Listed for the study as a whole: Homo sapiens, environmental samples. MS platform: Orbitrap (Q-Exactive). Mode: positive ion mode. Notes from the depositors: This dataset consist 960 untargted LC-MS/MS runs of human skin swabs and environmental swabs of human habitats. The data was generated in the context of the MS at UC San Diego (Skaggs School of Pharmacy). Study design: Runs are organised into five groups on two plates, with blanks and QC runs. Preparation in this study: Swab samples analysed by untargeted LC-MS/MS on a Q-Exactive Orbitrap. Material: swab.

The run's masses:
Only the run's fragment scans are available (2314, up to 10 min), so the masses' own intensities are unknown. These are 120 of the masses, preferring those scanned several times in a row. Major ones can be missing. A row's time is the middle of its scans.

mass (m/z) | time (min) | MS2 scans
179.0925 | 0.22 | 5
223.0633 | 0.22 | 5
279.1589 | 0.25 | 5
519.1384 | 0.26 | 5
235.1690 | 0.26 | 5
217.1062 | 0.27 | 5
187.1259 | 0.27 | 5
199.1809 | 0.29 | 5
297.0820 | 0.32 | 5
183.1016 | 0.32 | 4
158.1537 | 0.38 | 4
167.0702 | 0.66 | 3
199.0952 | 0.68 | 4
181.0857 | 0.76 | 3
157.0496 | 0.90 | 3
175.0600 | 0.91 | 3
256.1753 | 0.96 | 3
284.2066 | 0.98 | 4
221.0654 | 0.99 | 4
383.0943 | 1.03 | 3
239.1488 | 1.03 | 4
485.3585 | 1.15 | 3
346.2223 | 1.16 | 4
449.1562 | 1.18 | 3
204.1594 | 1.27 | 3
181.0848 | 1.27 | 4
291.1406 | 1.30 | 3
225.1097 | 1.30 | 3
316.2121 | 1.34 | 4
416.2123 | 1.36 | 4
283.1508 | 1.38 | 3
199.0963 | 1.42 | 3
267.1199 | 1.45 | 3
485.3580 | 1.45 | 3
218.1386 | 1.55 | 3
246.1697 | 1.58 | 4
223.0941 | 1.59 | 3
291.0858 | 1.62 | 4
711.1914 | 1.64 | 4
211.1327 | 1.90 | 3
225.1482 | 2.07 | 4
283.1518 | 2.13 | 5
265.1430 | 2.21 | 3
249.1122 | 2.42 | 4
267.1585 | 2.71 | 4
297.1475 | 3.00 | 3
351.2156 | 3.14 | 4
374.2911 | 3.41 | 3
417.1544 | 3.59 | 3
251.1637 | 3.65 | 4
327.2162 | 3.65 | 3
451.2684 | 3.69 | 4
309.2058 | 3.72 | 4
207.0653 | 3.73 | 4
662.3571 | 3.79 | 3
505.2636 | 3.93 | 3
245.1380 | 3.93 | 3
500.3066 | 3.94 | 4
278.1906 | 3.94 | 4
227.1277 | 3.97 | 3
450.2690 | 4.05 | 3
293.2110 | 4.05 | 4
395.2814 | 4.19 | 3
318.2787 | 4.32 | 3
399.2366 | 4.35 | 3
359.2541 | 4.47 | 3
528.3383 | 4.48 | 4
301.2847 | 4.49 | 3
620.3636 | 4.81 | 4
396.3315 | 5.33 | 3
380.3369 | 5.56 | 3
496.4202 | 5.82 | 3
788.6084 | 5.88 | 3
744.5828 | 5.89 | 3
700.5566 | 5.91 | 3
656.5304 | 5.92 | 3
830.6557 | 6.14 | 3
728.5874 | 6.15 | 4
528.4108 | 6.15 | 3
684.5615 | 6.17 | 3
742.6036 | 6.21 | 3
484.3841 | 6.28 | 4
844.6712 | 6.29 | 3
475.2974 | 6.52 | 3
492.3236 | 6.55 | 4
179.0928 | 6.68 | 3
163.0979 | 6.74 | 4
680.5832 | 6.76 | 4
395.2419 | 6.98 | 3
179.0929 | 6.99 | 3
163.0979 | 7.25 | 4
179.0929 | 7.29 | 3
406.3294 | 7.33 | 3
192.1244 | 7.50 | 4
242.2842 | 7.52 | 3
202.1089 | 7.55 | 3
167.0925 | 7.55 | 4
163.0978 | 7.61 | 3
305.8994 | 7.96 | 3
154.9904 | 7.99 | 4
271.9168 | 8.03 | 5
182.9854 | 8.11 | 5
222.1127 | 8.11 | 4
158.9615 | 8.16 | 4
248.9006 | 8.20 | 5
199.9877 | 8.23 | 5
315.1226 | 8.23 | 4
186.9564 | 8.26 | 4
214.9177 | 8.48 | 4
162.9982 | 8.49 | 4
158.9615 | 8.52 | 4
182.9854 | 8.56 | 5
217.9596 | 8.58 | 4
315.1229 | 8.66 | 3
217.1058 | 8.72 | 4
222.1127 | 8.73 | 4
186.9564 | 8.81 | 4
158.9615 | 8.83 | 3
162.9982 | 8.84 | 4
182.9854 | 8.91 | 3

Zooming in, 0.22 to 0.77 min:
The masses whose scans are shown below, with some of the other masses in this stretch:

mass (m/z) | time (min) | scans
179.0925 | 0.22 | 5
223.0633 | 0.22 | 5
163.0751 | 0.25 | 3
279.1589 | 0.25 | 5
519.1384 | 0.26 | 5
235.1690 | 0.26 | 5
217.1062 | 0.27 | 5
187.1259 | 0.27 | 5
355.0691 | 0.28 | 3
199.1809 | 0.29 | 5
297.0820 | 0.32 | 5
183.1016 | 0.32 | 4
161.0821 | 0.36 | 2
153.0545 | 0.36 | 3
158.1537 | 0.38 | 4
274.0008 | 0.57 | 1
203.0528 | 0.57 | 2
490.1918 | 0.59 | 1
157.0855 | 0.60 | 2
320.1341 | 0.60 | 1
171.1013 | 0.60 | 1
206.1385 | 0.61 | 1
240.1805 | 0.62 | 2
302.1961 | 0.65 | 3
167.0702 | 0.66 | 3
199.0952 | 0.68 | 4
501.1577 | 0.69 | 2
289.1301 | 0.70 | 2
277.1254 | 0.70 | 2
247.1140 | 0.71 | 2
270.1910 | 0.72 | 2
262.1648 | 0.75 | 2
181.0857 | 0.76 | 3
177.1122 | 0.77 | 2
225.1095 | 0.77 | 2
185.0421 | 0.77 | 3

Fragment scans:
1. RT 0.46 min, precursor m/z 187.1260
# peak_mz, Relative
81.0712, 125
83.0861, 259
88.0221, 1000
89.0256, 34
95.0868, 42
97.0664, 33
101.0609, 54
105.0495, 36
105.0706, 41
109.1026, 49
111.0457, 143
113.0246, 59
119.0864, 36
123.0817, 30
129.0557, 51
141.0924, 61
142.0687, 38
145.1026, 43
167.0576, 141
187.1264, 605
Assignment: [M+H]+ of C9H18N2S, probably 3-cyclohexyl-1,1-dimethylthiourea, CN(C)C(=S)NC1CCCCC1. A better scan would help confirm this.
Ranked candidates for C9H18N2S [M+H]+:
  3-cyclohexyl-1,1-dimethylthiourea, CN(C)C(=S)NC1CCCCC1: 71%
  something else: 29%

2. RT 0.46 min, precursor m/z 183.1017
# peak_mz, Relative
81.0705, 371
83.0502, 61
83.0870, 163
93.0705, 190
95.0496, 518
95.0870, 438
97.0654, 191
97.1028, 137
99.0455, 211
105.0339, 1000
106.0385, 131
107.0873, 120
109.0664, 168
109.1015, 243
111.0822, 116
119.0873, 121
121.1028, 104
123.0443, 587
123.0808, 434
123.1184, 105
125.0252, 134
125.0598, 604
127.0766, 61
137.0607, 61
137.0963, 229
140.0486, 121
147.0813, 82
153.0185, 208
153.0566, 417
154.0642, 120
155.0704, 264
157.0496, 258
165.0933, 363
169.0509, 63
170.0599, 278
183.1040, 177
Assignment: Mass differences fit C2H4 to 155.0704, CH2O2 to 137.0963, C2H4O2 to 123.0808, C2H2O3 to 109.1015. Peaks explained: 125.0598 C7H9O2+, 105.0339 C7H5O+. C10H15O3+; most likely C10H14O3 as [M+H]+. No structure assigned.

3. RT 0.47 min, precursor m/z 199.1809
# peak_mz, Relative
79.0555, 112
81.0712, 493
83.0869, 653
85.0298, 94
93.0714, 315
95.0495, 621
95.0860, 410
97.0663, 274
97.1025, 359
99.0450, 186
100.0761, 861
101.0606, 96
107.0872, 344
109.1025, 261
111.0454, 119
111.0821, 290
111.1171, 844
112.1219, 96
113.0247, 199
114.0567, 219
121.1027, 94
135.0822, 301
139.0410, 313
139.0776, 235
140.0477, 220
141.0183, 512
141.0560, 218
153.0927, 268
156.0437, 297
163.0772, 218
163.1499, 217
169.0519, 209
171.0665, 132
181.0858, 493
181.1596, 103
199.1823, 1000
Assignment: Fragments with one fitting formula: 111.1171 C8H15+, 100.0761 C5H10NO+, 95.0860 C7H11+. No formula scored well. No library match.

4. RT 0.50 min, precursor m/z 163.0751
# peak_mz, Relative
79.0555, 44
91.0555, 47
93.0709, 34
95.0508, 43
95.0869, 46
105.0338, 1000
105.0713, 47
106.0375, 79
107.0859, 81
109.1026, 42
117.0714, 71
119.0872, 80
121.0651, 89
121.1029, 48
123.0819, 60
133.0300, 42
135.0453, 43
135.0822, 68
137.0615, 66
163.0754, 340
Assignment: Peaks explained: 121.0651 C8H9O+, 107.0859 C8H11+, 105.0338 C7H5O+. Composition C10H11O2+; not identified further.
Ranked candidates for C10H10O2 [M+H]+:
  Benzoylacetone, CC(=O)CC(=O)c1ccccc1: 27%
  Allyl benzoate, C=CCOC(=O)c1ccccc1: 7%
  something else: 66%

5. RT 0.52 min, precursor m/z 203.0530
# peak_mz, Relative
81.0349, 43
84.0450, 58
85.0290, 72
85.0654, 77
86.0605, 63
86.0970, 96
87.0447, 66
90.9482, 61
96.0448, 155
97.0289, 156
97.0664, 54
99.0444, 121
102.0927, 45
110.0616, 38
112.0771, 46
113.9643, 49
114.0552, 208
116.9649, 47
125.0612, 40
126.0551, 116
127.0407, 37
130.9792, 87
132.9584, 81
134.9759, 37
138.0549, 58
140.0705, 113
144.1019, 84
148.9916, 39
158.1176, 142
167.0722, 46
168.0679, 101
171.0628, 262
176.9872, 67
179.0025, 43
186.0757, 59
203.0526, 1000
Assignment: Fragments with one fitting formula: 138.0549 C7H8NO2+, 126.0551 C6H8NO2+, 96.0448 C5H6NO+, 87.0447 C4H7O2+, 84.0450 C4H6NO+. No formula scored well. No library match.

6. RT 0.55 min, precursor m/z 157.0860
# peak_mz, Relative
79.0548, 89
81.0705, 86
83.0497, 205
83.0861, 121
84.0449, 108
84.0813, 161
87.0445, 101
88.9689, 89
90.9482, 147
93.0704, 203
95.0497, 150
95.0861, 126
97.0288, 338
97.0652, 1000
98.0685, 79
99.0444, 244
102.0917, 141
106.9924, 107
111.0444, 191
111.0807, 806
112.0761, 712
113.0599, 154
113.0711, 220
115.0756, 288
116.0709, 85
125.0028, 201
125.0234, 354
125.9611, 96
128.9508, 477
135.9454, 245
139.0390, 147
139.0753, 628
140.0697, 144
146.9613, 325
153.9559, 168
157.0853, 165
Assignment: Mass differences fit H2O to 139.0753, C2H2O to 115.0756, CH2O2 to 111.0807, C2H4O2 to 97.0652. Fragments with one fitting formula: 115.0756 C6H11O2+, 112.0761 C6H10NO+, 111.0807 C7H11O+, 97.0652 C6H9O+, 97.0288 C5H5O2+. No formula scored well. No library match.

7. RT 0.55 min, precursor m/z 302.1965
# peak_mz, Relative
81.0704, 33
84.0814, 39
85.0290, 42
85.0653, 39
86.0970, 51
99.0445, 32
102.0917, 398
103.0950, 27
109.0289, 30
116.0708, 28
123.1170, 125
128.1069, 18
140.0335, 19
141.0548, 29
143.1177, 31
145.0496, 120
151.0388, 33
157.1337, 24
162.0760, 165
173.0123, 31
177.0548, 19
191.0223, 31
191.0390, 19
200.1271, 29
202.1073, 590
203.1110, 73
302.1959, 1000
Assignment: [M+H]+ of C15H27NO5; best candidate, uncertain: CC1(C)CC(O)CC(C)(C)N1CCOC(=O)CCC(=O)O.
Ranked candidates for C15H27NO5 [M+H]+:
  CC1(C)CC(O)CC(C)(C)N1CCOC(=O)CCC(=O)O: 56%
  CC1(C)CC(OC(=O)CCC(=O)O)CC(C)(C)N1CCO: 5%
  something else: 39%

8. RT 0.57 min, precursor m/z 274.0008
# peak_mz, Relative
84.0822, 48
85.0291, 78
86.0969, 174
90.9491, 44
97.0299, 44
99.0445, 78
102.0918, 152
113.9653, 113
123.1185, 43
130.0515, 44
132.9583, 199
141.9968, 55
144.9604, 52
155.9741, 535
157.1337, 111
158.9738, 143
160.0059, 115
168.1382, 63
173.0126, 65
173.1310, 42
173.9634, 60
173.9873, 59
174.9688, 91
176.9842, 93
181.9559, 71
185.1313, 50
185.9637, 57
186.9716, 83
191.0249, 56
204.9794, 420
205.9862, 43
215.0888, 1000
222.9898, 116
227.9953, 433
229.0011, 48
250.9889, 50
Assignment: Mass differences fit CH2O2 to 227.9953. Fragments with one fitting formula: 99.0445 C5H7O2+, 85.0291 C4H5O2+. No formula scored well. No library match.

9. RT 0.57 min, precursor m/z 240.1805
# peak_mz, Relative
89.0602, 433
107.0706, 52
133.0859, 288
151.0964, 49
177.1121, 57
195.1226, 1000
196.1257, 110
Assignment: Mass differences fit C2H7N to 195.1226. [M+NH4]+ of C10H22O5, probably 3,6,9,12-Tetraoxatetradecan-1-ol, CCOCCOCCOCCOCCO.
Ranked candidates for C10H22O5 [M+NH4]+:
  3,6,9,12-Tetraoxatetradecan-1-ol, CCOCCOCCOCCOCCO: 73%
  something else: 27%

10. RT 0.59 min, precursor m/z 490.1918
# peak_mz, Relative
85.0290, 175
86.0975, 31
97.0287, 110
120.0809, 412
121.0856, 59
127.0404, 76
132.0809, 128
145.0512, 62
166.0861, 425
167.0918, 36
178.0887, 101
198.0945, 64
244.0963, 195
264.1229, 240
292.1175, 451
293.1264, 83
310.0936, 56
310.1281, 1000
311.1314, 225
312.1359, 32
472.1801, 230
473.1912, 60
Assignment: C21H32NO12+; most likely C21H31NO12 as [M+H]+. No structure assigned. Likely class: Carboxylic acids and derivatives.
Ranked candidates for C21H31NO12 [M+H]+:
  O=C(O)C(Cc1ccccc1)NCC1(O)OCC(O)C(OC2OC(CO)C(O)C(O)C2O)C1O: 24%
  O=C(O)C(Cc1ccccc1)NCC1(O)OC(CO)C(OC2OC(CO)C(O)C(O)C2O)C1O (in silico): 6%
  something else: 70%

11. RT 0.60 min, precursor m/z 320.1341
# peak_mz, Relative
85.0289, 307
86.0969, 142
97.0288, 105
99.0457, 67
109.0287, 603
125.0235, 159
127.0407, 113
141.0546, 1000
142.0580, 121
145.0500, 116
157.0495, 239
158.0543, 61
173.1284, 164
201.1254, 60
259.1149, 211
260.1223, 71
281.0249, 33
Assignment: C13H22NO8+; most likely C13H18O8 as [M+NH4]+. No structure assigned. Likely class: Organooxygen compounds.
Ranked candidates for C13H18O8 [M+NH4]+:
  Methoxybenzenediol + O-Hex, COc1cc(O)ccc1OC1OC(CO)C(O)C(O)C1O: 26%
  COc1cc(O)cc(OC2OC(CO)C(O)C(O)C2O)c1: 13%
  Tachioside, COc1cc(OC2OC(CO)C(O)C(O)C2O)ccc1O: 12%
  COc1ccc(O)c(OC2OC(CO)C(O)C(O)C2O)c1: 7%
  COc1c(O)cccc1OC1OC(CO)C(O)C(O)C1O: 6%
  something else: 36%

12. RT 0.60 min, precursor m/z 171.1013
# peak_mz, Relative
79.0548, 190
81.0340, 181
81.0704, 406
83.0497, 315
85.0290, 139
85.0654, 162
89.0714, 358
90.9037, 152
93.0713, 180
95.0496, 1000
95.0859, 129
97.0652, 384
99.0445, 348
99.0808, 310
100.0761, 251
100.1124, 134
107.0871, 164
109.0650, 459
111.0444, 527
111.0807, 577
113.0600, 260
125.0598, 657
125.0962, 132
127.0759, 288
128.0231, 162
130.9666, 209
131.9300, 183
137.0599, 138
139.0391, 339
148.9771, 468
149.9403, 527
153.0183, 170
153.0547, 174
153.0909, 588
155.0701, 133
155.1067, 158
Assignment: Assigned product ions: 125.0598 C7H9O2+, 95.0496 C6H7O+. Composition C9H15O3+; not identified further.

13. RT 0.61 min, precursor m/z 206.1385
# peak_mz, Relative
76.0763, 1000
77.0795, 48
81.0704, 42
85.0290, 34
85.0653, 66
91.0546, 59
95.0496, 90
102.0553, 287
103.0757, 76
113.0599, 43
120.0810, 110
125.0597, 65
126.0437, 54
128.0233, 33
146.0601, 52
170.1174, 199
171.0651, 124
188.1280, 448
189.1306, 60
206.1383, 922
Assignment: Losses: H2O (water) to 188.1280, H4O2 (two waters) to 170.1174. Formula C9H19NO4, ion [M+H]+. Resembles Dexpanthenol (CC(C)(CO)C(O)C(=O)NCCCO) but not peak for peak; possibly an isomer. Class: Lipids and lipid-like molecules / Fatty Acyls.

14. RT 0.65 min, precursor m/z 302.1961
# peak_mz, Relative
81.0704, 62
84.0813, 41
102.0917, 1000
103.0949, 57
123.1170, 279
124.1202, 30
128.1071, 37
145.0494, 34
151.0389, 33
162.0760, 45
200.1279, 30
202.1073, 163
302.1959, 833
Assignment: [M+H]+ of C15H27NO5; a weak lead is CC1(C)CC(OC(=O)CCC(=O)O)CC(C)(C)N1CCO or something close to it.

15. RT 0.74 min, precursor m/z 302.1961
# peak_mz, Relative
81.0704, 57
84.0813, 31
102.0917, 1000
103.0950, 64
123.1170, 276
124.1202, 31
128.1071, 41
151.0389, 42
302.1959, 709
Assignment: Peaks explained: 151.0389 C8H7O3+, 128.1071 C7H14NO+, 123.1170 C9H15+, 102.0917 C5H12NO+, 81.0704 C6H9+. [M+H]+ of C15H27NO5; best candidate, uncertain: CC1(C)CC(OC(=O)CCC(=O)O)CC(C)(C)N1CCO.
Ranked candidates for C15H27NO5 [M+H]+:
  CC1(C)CC(OC(=O)CCC(=O)O)CC(C)(C)N1CCO: 66%
  CC1(C)CC(O)CC(C)(C)N1CCOC(=O)CCC(=O)O: 5%
  CCON1C(C)(C)CC(OC(=O)CCC(=O)O)CC1(C)C: 4%
  CC(O)N1C(C)(C)CC(OC(=O)CCC(=O)O)CC1(C)C: 3%
  something else: 22%

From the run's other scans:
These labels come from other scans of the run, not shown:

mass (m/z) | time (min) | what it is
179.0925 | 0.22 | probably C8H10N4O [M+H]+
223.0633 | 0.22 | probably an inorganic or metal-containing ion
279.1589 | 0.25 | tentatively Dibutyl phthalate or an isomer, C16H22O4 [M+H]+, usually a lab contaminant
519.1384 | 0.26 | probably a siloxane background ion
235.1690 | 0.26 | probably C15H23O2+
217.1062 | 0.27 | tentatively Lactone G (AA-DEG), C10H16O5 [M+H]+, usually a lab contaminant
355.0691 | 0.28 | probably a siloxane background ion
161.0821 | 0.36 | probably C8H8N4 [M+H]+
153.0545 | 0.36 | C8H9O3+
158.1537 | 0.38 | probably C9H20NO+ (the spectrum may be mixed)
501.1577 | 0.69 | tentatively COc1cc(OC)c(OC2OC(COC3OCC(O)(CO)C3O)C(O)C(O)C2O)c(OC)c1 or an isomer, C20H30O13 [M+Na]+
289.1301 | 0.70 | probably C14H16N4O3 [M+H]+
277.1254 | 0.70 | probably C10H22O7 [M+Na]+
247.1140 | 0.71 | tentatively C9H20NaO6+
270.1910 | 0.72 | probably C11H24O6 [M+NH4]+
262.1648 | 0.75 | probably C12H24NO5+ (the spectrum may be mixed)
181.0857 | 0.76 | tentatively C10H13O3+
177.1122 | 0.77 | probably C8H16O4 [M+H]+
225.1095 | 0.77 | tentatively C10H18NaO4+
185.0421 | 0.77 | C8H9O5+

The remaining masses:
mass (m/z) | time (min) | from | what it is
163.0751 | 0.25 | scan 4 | C10H11O2+
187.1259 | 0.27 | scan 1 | likely 3-cyclohexyl-1,1-dimethylthiourea, C9H18N2S [M+H]+
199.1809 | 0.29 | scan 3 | unknown
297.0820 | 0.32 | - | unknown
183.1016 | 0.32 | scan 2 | probably C10H14O3 [M+H]+
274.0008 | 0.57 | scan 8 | unknown
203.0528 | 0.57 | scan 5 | unknown
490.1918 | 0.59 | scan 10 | probably C21H31NO12 [M+H]+
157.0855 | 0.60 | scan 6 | unknown
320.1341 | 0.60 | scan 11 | probably C13H18O8 [M+NH4]+
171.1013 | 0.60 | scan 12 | C9H15O3+
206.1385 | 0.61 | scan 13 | tentatively Dexpanthenol or an isomer, C9H19NO4 [M+H]+
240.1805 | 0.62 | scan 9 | likely 3,6,9,12-Tetraoxatetradecan-1-ol, C10H22O5 [M+NH4]+, usually a lab contaminant
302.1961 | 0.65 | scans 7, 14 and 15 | tentatively CC1(C)CC(O)CC(C)(C)N1CCOC(=O)CCC(=O)O, C15H27NO5 [M+H]+, usually a lab contaminant
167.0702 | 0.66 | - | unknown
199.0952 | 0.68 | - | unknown